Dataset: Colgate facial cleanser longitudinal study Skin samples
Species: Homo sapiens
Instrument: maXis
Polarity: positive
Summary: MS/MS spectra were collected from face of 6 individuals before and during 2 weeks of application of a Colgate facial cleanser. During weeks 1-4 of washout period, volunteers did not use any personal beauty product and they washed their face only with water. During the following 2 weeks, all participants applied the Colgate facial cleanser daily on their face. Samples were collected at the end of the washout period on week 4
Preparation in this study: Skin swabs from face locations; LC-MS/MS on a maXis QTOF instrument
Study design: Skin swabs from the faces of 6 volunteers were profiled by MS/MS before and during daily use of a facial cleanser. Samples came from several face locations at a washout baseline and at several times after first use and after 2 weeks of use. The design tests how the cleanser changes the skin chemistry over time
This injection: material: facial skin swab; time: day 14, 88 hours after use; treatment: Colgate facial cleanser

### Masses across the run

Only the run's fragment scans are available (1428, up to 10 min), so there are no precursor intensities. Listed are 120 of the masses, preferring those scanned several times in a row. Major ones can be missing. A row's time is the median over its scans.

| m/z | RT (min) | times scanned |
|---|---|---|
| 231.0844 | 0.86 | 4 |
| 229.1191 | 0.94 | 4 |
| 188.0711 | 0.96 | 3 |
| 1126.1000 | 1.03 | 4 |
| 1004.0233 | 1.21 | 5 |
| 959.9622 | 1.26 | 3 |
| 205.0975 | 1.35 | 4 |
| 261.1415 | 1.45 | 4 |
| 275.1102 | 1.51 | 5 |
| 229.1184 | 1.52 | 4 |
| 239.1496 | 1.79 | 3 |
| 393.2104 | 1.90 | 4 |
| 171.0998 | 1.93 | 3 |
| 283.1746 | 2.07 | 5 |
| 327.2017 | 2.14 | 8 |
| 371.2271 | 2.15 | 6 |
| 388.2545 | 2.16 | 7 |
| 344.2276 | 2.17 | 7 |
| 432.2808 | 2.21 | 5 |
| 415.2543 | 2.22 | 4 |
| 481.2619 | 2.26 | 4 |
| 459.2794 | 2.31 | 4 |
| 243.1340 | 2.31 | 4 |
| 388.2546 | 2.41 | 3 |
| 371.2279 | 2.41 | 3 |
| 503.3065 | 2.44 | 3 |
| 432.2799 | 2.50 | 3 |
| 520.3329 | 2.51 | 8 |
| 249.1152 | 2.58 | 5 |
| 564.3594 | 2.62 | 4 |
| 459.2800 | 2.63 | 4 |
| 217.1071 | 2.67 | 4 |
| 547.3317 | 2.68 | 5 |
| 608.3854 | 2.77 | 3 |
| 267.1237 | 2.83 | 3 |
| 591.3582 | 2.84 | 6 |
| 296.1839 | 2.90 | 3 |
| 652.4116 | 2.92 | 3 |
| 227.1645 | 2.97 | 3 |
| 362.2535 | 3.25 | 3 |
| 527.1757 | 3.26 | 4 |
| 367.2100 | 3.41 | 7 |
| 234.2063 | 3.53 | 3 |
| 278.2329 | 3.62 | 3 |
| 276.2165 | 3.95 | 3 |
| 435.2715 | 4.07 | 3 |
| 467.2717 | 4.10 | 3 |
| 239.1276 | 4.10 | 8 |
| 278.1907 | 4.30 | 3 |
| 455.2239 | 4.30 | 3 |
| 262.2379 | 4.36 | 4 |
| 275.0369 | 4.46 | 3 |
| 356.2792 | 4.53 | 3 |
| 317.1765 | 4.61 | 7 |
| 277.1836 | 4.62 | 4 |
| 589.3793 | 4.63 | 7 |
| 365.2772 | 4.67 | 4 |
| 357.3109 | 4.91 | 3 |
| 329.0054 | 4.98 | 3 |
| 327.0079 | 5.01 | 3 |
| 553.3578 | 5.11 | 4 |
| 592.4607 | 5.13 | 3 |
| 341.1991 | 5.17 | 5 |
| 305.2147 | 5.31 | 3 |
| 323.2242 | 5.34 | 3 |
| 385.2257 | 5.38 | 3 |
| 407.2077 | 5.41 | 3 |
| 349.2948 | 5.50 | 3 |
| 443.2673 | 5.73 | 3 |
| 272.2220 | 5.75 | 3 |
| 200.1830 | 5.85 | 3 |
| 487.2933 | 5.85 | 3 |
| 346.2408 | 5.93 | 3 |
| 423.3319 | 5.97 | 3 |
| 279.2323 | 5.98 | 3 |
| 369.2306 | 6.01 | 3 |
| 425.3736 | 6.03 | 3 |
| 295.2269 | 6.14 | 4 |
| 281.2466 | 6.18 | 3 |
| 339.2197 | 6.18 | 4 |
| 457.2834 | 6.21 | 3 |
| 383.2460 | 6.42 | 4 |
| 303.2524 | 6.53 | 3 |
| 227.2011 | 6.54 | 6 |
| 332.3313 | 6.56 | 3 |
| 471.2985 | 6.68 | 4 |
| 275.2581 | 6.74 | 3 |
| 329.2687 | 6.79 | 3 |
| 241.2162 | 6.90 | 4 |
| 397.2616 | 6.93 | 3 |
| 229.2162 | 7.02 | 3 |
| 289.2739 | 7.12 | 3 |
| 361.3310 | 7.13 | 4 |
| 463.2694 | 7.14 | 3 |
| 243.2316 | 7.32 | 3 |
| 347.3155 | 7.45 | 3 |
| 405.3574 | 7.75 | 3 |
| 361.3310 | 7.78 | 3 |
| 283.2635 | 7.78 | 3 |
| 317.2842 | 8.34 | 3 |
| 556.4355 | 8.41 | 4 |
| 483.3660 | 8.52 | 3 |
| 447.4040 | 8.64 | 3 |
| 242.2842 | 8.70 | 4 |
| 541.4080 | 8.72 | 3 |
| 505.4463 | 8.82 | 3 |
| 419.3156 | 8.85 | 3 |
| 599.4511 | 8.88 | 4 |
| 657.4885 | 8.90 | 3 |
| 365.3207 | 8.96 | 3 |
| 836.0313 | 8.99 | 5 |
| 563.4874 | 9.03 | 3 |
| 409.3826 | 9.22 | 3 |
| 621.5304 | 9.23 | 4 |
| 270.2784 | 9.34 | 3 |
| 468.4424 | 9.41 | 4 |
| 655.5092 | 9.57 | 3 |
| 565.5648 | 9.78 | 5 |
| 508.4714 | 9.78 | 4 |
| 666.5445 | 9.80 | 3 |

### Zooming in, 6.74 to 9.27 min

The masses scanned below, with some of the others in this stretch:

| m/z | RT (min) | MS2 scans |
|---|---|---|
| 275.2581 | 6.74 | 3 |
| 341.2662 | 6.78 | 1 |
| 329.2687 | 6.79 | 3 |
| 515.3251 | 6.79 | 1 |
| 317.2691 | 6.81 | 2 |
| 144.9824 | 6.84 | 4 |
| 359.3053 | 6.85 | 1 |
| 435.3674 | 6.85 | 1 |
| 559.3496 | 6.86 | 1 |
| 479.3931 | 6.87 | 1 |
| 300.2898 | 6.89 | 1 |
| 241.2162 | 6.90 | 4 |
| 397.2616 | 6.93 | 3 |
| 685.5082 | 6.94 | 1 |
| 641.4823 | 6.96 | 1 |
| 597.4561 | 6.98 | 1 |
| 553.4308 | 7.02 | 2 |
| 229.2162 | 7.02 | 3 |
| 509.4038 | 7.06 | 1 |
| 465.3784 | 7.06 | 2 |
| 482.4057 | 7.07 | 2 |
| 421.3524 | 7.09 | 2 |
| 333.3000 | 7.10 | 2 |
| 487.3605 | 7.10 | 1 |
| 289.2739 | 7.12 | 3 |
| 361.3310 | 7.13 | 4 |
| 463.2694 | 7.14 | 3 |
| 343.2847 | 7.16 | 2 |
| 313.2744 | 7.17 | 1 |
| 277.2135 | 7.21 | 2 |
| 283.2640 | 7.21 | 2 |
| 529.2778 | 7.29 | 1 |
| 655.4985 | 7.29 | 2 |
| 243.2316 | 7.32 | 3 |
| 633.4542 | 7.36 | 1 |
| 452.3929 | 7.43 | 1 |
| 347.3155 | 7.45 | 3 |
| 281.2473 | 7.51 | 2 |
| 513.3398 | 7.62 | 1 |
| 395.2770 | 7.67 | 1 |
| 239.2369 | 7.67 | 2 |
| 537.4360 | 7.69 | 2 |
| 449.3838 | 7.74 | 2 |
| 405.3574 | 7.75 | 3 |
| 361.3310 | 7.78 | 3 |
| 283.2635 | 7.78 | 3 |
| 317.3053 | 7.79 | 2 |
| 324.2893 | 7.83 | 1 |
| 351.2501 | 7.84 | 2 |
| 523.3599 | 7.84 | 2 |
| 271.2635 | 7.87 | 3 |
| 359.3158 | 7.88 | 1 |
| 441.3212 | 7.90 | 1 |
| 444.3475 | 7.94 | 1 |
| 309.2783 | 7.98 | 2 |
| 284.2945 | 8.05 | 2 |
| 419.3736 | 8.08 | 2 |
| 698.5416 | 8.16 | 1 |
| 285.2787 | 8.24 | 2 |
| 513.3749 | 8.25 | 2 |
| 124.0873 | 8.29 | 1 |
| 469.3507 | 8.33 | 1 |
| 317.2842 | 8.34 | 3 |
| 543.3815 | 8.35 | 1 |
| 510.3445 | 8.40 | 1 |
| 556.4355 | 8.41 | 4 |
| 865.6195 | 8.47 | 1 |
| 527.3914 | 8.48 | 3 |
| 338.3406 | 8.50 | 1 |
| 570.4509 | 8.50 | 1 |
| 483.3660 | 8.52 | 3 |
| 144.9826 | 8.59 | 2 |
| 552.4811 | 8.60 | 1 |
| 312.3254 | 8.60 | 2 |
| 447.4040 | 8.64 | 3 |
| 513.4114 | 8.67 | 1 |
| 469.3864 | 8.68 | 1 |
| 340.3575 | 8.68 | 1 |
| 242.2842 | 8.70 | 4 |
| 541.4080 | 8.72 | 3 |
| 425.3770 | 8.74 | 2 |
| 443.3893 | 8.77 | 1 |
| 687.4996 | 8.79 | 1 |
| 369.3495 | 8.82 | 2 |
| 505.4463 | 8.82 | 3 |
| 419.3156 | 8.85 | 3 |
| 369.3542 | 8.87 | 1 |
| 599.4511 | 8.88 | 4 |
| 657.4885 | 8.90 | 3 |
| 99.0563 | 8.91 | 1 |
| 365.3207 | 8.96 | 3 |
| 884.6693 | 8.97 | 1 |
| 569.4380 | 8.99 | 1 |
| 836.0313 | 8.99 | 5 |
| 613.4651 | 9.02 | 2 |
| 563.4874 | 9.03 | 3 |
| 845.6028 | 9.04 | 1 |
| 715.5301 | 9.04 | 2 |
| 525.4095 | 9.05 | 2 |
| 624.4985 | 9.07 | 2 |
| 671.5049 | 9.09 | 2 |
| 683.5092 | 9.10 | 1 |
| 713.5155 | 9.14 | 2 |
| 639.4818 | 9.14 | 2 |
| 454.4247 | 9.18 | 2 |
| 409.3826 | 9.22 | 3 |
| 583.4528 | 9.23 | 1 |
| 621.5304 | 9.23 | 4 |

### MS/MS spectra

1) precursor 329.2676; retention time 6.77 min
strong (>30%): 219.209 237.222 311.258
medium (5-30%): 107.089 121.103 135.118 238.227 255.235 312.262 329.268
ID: Probably MG 16:1, C19H36O4, as [M+H]+. (p = 0.76).
Assigned peaks:
- m/z 121.103 C9H13+
- m/z 135.118 C10H15+
- m/z 219.209 C16H27+
- m/z 237.222 C16H29O+ loss of C3H8O3
- m/z 311.258 C19H35O3+ loss of H2O
- m/z 329.268 precursor

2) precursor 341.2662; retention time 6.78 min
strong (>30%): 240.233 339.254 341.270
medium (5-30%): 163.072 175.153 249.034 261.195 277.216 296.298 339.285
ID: Composition C20H37O4+; not identified further. A better scan would help confirm this.

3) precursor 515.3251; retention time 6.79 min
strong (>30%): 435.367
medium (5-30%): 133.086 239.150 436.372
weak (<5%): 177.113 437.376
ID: [M+H]+ of C24H50O9S; a weak lead is CCCCCCCCCCCCCCOCCOCCOCCOCCOCCOS(=O)(=O)O or something close to it. (p = 0.62). Class: Organic sulfuric acids and derivatives.
Assigned peaks:
- m/z 133.086 C6H13O3+
- m/z 239.150 C10H23O6+
- m/z 435.367 C24H51O6+ loss of SO3

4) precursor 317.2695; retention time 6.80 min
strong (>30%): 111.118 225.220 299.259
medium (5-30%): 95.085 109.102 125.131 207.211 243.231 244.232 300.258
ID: Probably MG 15:0, C18H36O4, as [M+H]+. (p = 0.78).
Assigned peaks:
- m/z 95.085 C7H11+
- m/z 109.102 C8H13+
- m/z 111.118 C8H15+
- m/z 207.211 C15H27+
- m/z 225.220 C15H29O+ loss of C3H8O3
- m/z 243.231 C15H31O2+ loss of C3H6O2
- m/z 299.259 C18H35O3+ loss of H2O

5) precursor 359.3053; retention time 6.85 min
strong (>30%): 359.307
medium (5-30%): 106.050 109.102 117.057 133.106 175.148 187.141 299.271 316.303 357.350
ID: Tentative composition C23H39N2O+.

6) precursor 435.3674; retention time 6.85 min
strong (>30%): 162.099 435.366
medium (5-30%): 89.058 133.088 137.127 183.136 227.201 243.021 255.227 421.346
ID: Tentative composition C24H51O6+. A better scan would help confirm this. Some main peaks are unassigned, so the spectrum may be mixed.

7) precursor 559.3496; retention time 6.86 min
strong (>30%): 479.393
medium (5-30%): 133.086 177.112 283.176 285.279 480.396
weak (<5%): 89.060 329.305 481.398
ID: [M+H]+ of C26H54O10S; a weak lead is CCCCCCCCCCCCCCOCCOCCOCCOCCOCCOCCOS(=O)(=O)O or something close to it. (p = 0.52). Class: Organic sulfuric acids and derivatives.
Assigned peaks:
- m/z 133.086 C6H13O3+
- m/z 177.112 C8H17O4+
- m/z 283.176 C12H27O7+
- m/z 285.279 C18H37O2+
- m/z 479.393 C26H55O7+ loss of SO3

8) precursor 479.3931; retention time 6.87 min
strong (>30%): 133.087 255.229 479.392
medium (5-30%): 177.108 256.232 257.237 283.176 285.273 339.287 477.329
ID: Tentative composition C26H55O7+. Some main peaks are unassigned, so the spectrum may be mixed.

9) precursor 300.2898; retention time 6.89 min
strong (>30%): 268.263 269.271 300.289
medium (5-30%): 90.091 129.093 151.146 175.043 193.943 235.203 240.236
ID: Composition C18H38NO2+; not identified further. A better scan would help confirm this. (p = 0.96).
Assigned peaks:
- m/z 90.091 C4H12NO+
- m/z 129.093 C7H13O2+
- m/z 268.263 C17H34NO+ loss of CH4O
- m/z 300.289 precursor

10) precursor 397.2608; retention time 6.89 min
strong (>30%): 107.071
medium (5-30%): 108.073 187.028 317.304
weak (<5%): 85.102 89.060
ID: [M+H]+ of C19H40O6S; a weak lead is 2-(2-pentadecoxyethoxy)ethyl hydrogen sulfate, CCCCCCCCCCCCCCCOCCOCCOS(=O)(=O)O or something close to it. (p = 0.62).
Assigned peaks:
- m/z 107.071 C4H11O3+
- m/z 187.028 C4H11O6S+
- m/z 317.304 C19H41O3+ loss of SO3

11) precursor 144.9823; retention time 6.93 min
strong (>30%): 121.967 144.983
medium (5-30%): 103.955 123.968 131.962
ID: Reads as inorganic or metal-containing ion. (p = 0.80)

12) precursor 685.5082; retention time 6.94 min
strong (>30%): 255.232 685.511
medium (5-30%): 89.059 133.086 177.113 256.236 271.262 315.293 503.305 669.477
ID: Ion C35H73O12+, likely [M+H]+ of C35H72O12; structure open. (p = 0.79). Class: Organooxygen compounds.
Assigned peaks:
- m/z 89.059 C4H9O2+
- m/z 133.086 C6H13O3+
- m/z 177.113 C8H17O4+
- m/z 255.232 C16H31O2+
- m/z 271.262 C17H35O2+
- m/z 315.293 C19H39O3+
- m/z 503.305 C22H47O12+
- m/z 669.477 C34H69O12+ loss of CH4
- m/z 685.511 precursor
Chance of each structure for C35H72O12 [M+H]+:
- CCCCCCCCCCCCCOCCOCCOCCOCCOCCOCCOCCOCCOCCOCCOCCO (0.32)
- something else (0.68)

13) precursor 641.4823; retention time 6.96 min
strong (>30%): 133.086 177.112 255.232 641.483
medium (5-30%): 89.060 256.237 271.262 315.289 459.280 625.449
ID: Ion C33H69O11+, likely [M+H]+ of C33H68O11; structure open. (p = 0.83). Class: Organooxygen compounds.
Assigned peaks:
- m/z 89.060 C4H9O2+
- m/z 133.086 C6H13O3+
- m/z 177.112 C8H17O4+
- m/z 255.232 C16H31O2+
- m/z 271.262 C17H35O2+
- m/z 315.289 C19H39O3+
- m/z 459.280 C20H43O11+
- m/z 625.449 C32H65O11+ loss of CH4
- m/z 641.483 precursor
Chance of each structure for C33H68O11 [M+H]+:
- C13-Alcohol-10-ethoxylate, CCCCCCCCCCCCCOCCOCCOCCOCCOCCOCCOCCOCCOCCOCCO (0.46)
- something else (0.54)

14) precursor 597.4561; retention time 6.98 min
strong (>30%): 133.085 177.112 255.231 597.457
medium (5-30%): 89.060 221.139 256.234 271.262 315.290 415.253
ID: Ion C31H65O10+, likely [M+H]+ of C31H64O10; structure open. (p = 0.90). Class: Organooxygen compounds.
Assigned peaks:
- m/z 89.060 C4H9O2+
- m/z 133.085 C6H13O3+
- m/z 177.112 C8H17O4+
- m/z 221.139 C10H21O5+
- m/z 255.231 C16H31O2+
- m/z 271.262 C17H35O2+
- m/z 315.290 C19H39O3+
- m/z 415.253 C18H39O10+
- m/z 597.457 precursor
Chance of each structure for C31H64O10 [M+H]+:
- CCCCCCCCCCCCCOCCOCCOCCOCCOCCOCCOCCOCCOCCO (0.32)
- CC(C)CCCCCCCCCCOCCOCCOCCOCCOCCOCCOCCOCCOCCO (0.05)
- CCCCCCCCCCC(C)COCCOCCOCCOCCOCCOCCOCCOCCOCCO (0.04)
- something else (0.59)

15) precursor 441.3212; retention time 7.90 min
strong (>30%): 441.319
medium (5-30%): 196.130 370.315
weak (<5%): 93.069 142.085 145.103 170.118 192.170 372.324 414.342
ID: Formula: undetermined. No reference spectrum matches.

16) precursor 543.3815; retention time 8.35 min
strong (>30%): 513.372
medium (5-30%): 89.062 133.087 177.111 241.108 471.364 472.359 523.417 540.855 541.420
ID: Precursor loses CH2O to 513.372. Formula: undetermined. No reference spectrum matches.

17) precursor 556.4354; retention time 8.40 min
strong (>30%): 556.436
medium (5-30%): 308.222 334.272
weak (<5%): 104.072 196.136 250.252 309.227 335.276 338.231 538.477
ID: Tentative composition C35H58NO4+. (p = 0.58).
Assigned peaks:
- m/z 104.072 C4H10NO2+
- m/z 250.252 C17H32N+
- m/z 308.222 C18H30NO3+
- m/z 334.272 C21H36NO2+
- m/z 338.231 C19H32NO4+
- m/z 556.436 precursor

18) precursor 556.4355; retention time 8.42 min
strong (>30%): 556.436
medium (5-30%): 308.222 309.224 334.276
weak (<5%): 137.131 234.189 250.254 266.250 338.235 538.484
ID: Formula: undetermined. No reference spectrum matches.

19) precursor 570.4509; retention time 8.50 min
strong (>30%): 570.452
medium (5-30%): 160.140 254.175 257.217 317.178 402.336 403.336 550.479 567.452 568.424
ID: Formula: undetermined. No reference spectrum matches.

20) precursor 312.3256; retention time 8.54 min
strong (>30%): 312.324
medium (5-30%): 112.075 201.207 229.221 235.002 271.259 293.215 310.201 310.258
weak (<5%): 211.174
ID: Tentative composition C20H42NO+. A better scan would help confirm this.

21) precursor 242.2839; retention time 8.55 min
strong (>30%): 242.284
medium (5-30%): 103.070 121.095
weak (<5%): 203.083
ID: Composition C16H36N+; not identified further.

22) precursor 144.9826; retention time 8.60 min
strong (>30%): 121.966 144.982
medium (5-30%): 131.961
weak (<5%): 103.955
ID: Tentative composition C5H2N2NaS+. A better scan would help confirm this.

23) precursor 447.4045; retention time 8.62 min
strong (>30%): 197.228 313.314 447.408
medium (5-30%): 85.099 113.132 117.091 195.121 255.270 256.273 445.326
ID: Tentative composition C26H55O5+. A better scan would help confirm this.

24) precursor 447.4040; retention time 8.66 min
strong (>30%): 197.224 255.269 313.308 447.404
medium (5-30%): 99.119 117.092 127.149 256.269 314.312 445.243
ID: Tentative composition C26H55O5+. A better scan would help confirm this.

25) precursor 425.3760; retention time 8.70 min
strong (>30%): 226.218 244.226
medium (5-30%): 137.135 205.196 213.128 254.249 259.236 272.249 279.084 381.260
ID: Tentative composition C30H49O+. A better scan would help confirm this. Some main peaks are unassigned, so the spectrum may be mixed.

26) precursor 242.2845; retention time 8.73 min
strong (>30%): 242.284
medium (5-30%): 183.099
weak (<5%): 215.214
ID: Composition C16H36N+; not identified further. A better scan would help confirm this.

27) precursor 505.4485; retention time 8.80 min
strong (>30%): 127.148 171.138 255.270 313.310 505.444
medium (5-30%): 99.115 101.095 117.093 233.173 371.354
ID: Ion C29H61O6+, likely [M+H]+ of C29H60O6; structure open. (p = 0.80). Class: Organooxygen compounds. A better scan would help confirm this.
Assigned peaks:
- m/z 101.095 C6H13O+
- m/z 117.093 C6H13O2+
- m/z 127.148 C9H19+
- m/z 171.138 C10H19O2+
- m/z 255.270 C17H35O+
- m/z 313.310 C20H41O2+
- m/z 371.354 C23H47O3+
- m/z 505.444 precursor
Chance of each structure for C29H60O6 [M+H]+:
- CCCCCCCCCCCCCCOCC(C)OCC(C)OCC(C)OCC(C)OCC(C)O (in silico) (0.15)
- something else (0.85)

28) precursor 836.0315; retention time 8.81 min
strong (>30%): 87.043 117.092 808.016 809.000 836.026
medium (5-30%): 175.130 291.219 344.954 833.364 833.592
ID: Fragments with one fitting formula: 117.092 C6H13O2+, 87.043 C4H7O2+. Formula: undetermined. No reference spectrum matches.

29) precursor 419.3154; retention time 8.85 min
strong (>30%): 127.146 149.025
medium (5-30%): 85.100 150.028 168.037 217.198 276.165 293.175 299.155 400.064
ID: Composition C26H43O4+; not identified further. A better scan would help confirm this. Some main peaks are unassigned, so the spectrum may be mixed.

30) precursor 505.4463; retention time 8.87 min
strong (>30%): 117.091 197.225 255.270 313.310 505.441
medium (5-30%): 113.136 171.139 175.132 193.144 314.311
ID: Formula candidates: C29H61O6+, score 0.53. If right, neutral C29H60O6, [M+H]+. Assuming C29H61O6+: fragment formulas: 313.310 C20H41O2+, 255.270 C17H35O+, 197.225 C14H29+, 193.144 C9H21O4+, 175.132 C9H19O3+, 171.139 C10H19O2+, 117.091 C6H13O2+. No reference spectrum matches.

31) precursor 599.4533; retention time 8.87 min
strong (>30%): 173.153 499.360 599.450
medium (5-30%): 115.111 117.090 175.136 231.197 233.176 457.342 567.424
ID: Tentative composition C30H64NO10+. The selected precursor is its M+1 isotope peak. (p = 0.66)

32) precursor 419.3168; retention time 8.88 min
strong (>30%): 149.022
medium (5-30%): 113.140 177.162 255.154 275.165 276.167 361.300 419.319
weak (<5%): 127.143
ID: Composition C26H43O4+; not identified further. A better scan would help confirm this.

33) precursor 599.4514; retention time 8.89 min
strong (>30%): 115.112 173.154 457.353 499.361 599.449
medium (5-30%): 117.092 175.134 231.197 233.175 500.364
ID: Fragments with one fitting formula: 117.092 C6H13O2+. Formula: undetermined. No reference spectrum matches.

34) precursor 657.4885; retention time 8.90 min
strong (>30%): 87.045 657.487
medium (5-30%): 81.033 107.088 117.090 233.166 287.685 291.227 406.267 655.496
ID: Fragments with one fitting formula: 87.045 C4H7O2+. Formula: undetermined. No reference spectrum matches.

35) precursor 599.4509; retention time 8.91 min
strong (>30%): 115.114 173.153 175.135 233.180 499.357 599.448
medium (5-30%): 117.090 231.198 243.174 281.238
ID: Formula: undetermined. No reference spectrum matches.

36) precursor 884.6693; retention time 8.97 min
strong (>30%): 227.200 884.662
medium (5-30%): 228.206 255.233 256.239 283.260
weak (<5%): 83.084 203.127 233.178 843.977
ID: Ion C46H94NO14+, likely [M+NH4]+ of C46H90O14; structure open. A better scan would help confirm this. (p = 0.87).
Assigned peaks:
- m/z 203.127 C10H19O4+
- m/z 227.200 C14H27O2+
- m/z 255.233 C16H31O2+
- m/z 884.662 precursor

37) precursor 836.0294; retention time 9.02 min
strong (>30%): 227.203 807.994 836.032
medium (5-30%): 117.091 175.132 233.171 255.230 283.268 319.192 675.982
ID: Formula: undetermined. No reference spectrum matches.

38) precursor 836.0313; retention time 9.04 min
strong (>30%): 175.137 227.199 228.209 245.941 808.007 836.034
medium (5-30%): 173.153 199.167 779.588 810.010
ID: Precursor loses C2H4 to 808.007. Formula: undetermined. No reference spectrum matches.

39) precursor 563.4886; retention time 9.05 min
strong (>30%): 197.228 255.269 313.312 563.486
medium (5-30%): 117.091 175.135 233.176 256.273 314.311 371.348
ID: Ion C32H67O7+, likely [M+H]+ of C32H66O7; structure open. (p = 0.89). Class: Organooxygen compounds.
Assigned peaks:
- m/z 117.091 C6H13O2+
- m/z 197.228 C14H29+
- m/z 233.176 C12H25O4+
- m/z 255.269 C17H35O+
- m/z 313.312 C20H41O2+
- m/z 563.486 precursor
Chance of each structure for C32H66O7 [M+H]+:
- CCCCCCCCCCCCCCOCC(C)OCC(C)OCC(C)OCC(C)OCC(C)OCC(C)O (in silico) (0.19)
- something else (0.81)

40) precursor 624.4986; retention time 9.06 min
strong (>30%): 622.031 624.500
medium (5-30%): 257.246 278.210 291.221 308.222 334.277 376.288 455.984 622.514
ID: Formula: undetermined. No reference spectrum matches.

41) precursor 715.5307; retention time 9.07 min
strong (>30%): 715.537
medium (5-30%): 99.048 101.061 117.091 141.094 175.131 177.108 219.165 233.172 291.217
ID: Fragments with one fitting formula: 101.061 C5H9O2+. Formula: undetermined. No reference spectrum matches.

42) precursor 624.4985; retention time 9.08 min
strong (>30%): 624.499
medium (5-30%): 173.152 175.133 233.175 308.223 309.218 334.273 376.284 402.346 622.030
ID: Formula: undetermined. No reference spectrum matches.

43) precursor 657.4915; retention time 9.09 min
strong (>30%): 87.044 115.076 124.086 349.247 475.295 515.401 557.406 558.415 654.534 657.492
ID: Fragments with one fitting formula: 115.076 C6H11O2+, 87.044 C4H7O2+. Formula: undetermined. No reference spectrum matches.

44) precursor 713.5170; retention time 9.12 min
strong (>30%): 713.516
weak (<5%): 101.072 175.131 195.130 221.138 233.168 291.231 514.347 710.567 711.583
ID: Composition C38H74NaO10+; not identified further. Another ion of the same compound would help confirm this.

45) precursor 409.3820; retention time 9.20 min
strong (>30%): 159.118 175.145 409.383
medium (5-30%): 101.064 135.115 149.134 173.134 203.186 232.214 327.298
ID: Tentative composition C30H49+. A better scan would help confirm this. Some main peaks are unassigned, so the spectrum may be mixed.

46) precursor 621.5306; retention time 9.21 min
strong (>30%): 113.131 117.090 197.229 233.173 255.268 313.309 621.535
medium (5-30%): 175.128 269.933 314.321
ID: Tentative composition C35H73O8+. A better scan would help confirm this.

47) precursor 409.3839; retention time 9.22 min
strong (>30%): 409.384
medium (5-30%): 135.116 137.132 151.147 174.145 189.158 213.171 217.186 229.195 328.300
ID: Tentative composition C30H49+. A better scan would help confirm this.

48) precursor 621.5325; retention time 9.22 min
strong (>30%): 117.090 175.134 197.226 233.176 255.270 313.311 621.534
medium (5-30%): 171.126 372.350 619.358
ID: Ion C35H73O8+, likely [M+H]+ of C35H72O8; structure open. (p = 0.83). Class: Organooxygen compounds. A better scan would help confirm this.
Assigned peaks:
- m/z 117.090 C6H13O2+
- m/z 175.134 C9H19O3+
- m/z 197.226 C14H29+
- m/z 233.176 C12H25O4+
- m/z 255.270 C17H35O+
- m/z 313.311 C20H41O2+
- m/z 621.534 precursor
Chance of each structure for C35H72O8 [M+H]+:
- CCCCCCCCCCCCCCOCC(C)OCC(C)OCC(C)OCC(C)OCC(C)OCC(C)OCC(C)O (in silico) (0.12)
- something else (0.88)

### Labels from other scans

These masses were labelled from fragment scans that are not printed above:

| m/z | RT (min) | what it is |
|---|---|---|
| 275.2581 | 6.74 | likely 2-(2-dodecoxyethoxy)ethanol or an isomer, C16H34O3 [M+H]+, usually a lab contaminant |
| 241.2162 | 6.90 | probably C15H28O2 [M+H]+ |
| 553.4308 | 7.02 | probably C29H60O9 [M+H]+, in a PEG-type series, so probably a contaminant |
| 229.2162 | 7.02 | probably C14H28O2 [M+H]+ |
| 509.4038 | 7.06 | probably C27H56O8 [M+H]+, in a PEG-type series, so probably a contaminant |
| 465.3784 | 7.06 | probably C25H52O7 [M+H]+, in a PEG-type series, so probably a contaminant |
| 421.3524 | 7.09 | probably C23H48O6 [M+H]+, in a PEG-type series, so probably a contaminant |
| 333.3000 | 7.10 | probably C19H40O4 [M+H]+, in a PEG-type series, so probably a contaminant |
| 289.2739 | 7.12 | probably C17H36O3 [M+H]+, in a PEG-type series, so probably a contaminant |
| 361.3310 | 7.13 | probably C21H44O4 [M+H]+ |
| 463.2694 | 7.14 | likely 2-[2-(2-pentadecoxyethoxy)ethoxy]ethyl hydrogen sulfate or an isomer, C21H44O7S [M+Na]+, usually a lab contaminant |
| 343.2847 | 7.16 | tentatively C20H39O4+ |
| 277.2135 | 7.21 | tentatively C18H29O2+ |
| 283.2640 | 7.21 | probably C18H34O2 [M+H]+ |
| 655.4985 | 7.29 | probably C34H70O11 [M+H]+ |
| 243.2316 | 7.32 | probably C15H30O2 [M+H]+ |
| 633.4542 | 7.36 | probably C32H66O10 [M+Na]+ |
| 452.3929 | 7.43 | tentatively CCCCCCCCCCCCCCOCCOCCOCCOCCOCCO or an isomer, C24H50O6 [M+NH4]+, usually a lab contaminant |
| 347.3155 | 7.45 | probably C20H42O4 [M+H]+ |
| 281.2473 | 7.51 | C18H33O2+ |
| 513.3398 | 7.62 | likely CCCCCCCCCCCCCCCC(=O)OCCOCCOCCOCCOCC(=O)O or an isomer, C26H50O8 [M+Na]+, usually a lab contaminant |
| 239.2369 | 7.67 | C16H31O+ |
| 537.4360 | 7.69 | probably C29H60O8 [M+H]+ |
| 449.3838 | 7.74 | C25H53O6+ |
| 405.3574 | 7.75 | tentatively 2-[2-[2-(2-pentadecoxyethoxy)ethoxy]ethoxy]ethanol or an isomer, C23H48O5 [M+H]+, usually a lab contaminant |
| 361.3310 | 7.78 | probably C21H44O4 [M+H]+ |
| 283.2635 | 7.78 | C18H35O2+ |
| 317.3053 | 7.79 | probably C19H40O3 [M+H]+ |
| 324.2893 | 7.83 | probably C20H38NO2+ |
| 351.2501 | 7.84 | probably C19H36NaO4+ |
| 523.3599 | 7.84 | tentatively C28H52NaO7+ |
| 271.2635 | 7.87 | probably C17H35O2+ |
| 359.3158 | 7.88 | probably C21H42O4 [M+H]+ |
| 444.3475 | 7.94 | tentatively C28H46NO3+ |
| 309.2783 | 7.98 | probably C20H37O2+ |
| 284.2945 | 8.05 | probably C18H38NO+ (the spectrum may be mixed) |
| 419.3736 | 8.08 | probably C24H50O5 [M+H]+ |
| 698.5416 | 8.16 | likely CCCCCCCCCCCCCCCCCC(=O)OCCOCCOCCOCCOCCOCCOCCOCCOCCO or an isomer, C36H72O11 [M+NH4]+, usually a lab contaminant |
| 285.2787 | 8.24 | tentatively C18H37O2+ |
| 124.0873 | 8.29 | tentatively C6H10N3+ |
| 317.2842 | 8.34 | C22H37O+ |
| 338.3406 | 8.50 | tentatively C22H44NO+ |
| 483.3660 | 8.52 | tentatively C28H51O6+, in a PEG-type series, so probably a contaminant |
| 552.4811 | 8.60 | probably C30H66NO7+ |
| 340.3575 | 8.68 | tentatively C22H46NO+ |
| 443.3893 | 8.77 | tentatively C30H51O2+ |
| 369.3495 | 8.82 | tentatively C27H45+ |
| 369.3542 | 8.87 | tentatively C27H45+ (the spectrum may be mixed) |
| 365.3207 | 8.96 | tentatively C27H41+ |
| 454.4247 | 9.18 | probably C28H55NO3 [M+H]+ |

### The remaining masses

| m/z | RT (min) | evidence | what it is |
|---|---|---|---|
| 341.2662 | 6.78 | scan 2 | probably C20H37O4+ |
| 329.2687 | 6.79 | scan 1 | likely MG 16:1, C19H36O4 [M+H]+ |
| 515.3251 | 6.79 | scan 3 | tentatively CCCCCCCCCCCCCCOCCOCCOCCOCCOCCOS(=O)(=O)O or an isomer, C24H50O9S [M+H]+, usually a lab contaminant |
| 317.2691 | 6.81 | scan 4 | likely MG 15:0, C18H36O4 [M+H]+ |
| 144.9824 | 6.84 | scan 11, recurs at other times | probably an inorganic or metal-containing ion (perhaps background, or a peak's tail) |
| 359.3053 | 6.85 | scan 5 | tentatively C23H39N2O+ |
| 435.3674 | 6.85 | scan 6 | tentatively C24H51O6+ (the spectrum may be mixed) |
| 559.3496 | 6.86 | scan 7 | tentatively CCCCCCCCCCCCCCOCCOCCOCCOCCOCCOCCOS(=O)(=O)O or an isomer, C26H54O10S [M+H]+, usually a lab contaminant |
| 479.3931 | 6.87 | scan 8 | tentatively C26H55O7+ (the spectrum may be mixed) |
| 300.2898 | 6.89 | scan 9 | probably C18H38NO2+ |
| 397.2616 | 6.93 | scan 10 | tentatively 2-(2-pentadecoxyethoxy)ethyl hydrogen sulfate or an isomer, C19H40O6S [M+H]+, usually a lab contaminant |
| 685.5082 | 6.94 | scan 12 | probably C35H72O12 [M+H]+, in a PEG-type series, so probably a contaminant |
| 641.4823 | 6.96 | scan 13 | probably C33H68O11 [M+H]+, in a PEG-type series, so probably a contaminant |
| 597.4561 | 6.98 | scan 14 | probably C31H64O10 [M+H]+, in a PEG-type series, so probably a contaminant |
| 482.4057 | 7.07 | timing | probably [M+NH4]+ of the molecule that gives 465.3784 (C25H52O7), in a PEG-type series, so probably a contaminant |
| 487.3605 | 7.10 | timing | probably [M+Na]+ of the molecule that gives 465.3784 (C25H52O7), in a PEG-type series, so probably a contaminant |
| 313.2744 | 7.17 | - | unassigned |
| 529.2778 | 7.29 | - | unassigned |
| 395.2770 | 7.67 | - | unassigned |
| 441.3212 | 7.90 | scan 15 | unassigned |
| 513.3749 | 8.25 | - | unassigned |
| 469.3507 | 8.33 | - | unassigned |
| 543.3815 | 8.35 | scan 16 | unassigned |
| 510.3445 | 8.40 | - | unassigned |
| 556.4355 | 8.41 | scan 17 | tentatively C35H58NO4+ |
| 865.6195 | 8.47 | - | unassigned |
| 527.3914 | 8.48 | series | likely an ethoxylated polymer, one of a series with steps of C2H4O |
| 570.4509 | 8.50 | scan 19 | unassigned |
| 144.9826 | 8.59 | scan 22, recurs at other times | tentatively C5H2N2NaS+ (perhaps background, or a peak's tail) |
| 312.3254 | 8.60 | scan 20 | tentatively C20H42NO+ |
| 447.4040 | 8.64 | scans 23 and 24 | tentatively C26H55O5+ |
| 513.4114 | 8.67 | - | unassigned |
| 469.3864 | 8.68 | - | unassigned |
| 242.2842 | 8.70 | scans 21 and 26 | probably C16H36N+ |
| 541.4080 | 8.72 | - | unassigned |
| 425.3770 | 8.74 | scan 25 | tentatively C30H49O+ (the spectrum may be mixed) |
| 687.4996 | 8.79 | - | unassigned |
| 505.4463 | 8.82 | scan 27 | probably C29H60O6 [M+H]+ |
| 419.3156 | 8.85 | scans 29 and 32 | probably C26H43O4+ (the spectrum may be mixed) |
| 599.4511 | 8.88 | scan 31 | perhaps an isotope peak of C30H64NO10+ |
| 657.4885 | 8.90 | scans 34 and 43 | unassigned |
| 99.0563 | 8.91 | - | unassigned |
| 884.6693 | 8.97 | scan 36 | probably C46H90O14 [M+NH4]+ |
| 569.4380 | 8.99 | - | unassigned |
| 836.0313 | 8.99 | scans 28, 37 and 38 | unassigned |
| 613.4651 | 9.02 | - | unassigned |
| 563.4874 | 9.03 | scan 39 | probably C32H66O7 [M+H]+ |
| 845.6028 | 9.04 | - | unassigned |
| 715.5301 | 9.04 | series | likely an ethoxylated polymer, one of a series with steps of C2H4O |
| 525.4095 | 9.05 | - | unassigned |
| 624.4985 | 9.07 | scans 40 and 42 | unassigned |
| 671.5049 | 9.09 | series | likely an ethoxylated polymer, one of a series with steps of C2H4O |
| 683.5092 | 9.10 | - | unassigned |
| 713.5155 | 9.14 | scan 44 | probably C38H74NaO10+ |
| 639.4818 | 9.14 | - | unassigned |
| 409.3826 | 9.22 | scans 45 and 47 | tentatively C30H49+ (the spectrum may be mixed) |
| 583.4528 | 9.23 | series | likely an ethoxylated polymer, one of a series with steps of C2H4O |
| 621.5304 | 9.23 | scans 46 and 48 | probably C35H72O8 [M+H]+ |

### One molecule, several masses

- At 7.06 min, 3 masses probably come from one molecule, C25H52O7, in a PEG-type series, so probably a contaminant: 465.3784 [M+H]+, 487.3605 [M+Na]+ and 482.4057 [M+NH4]+.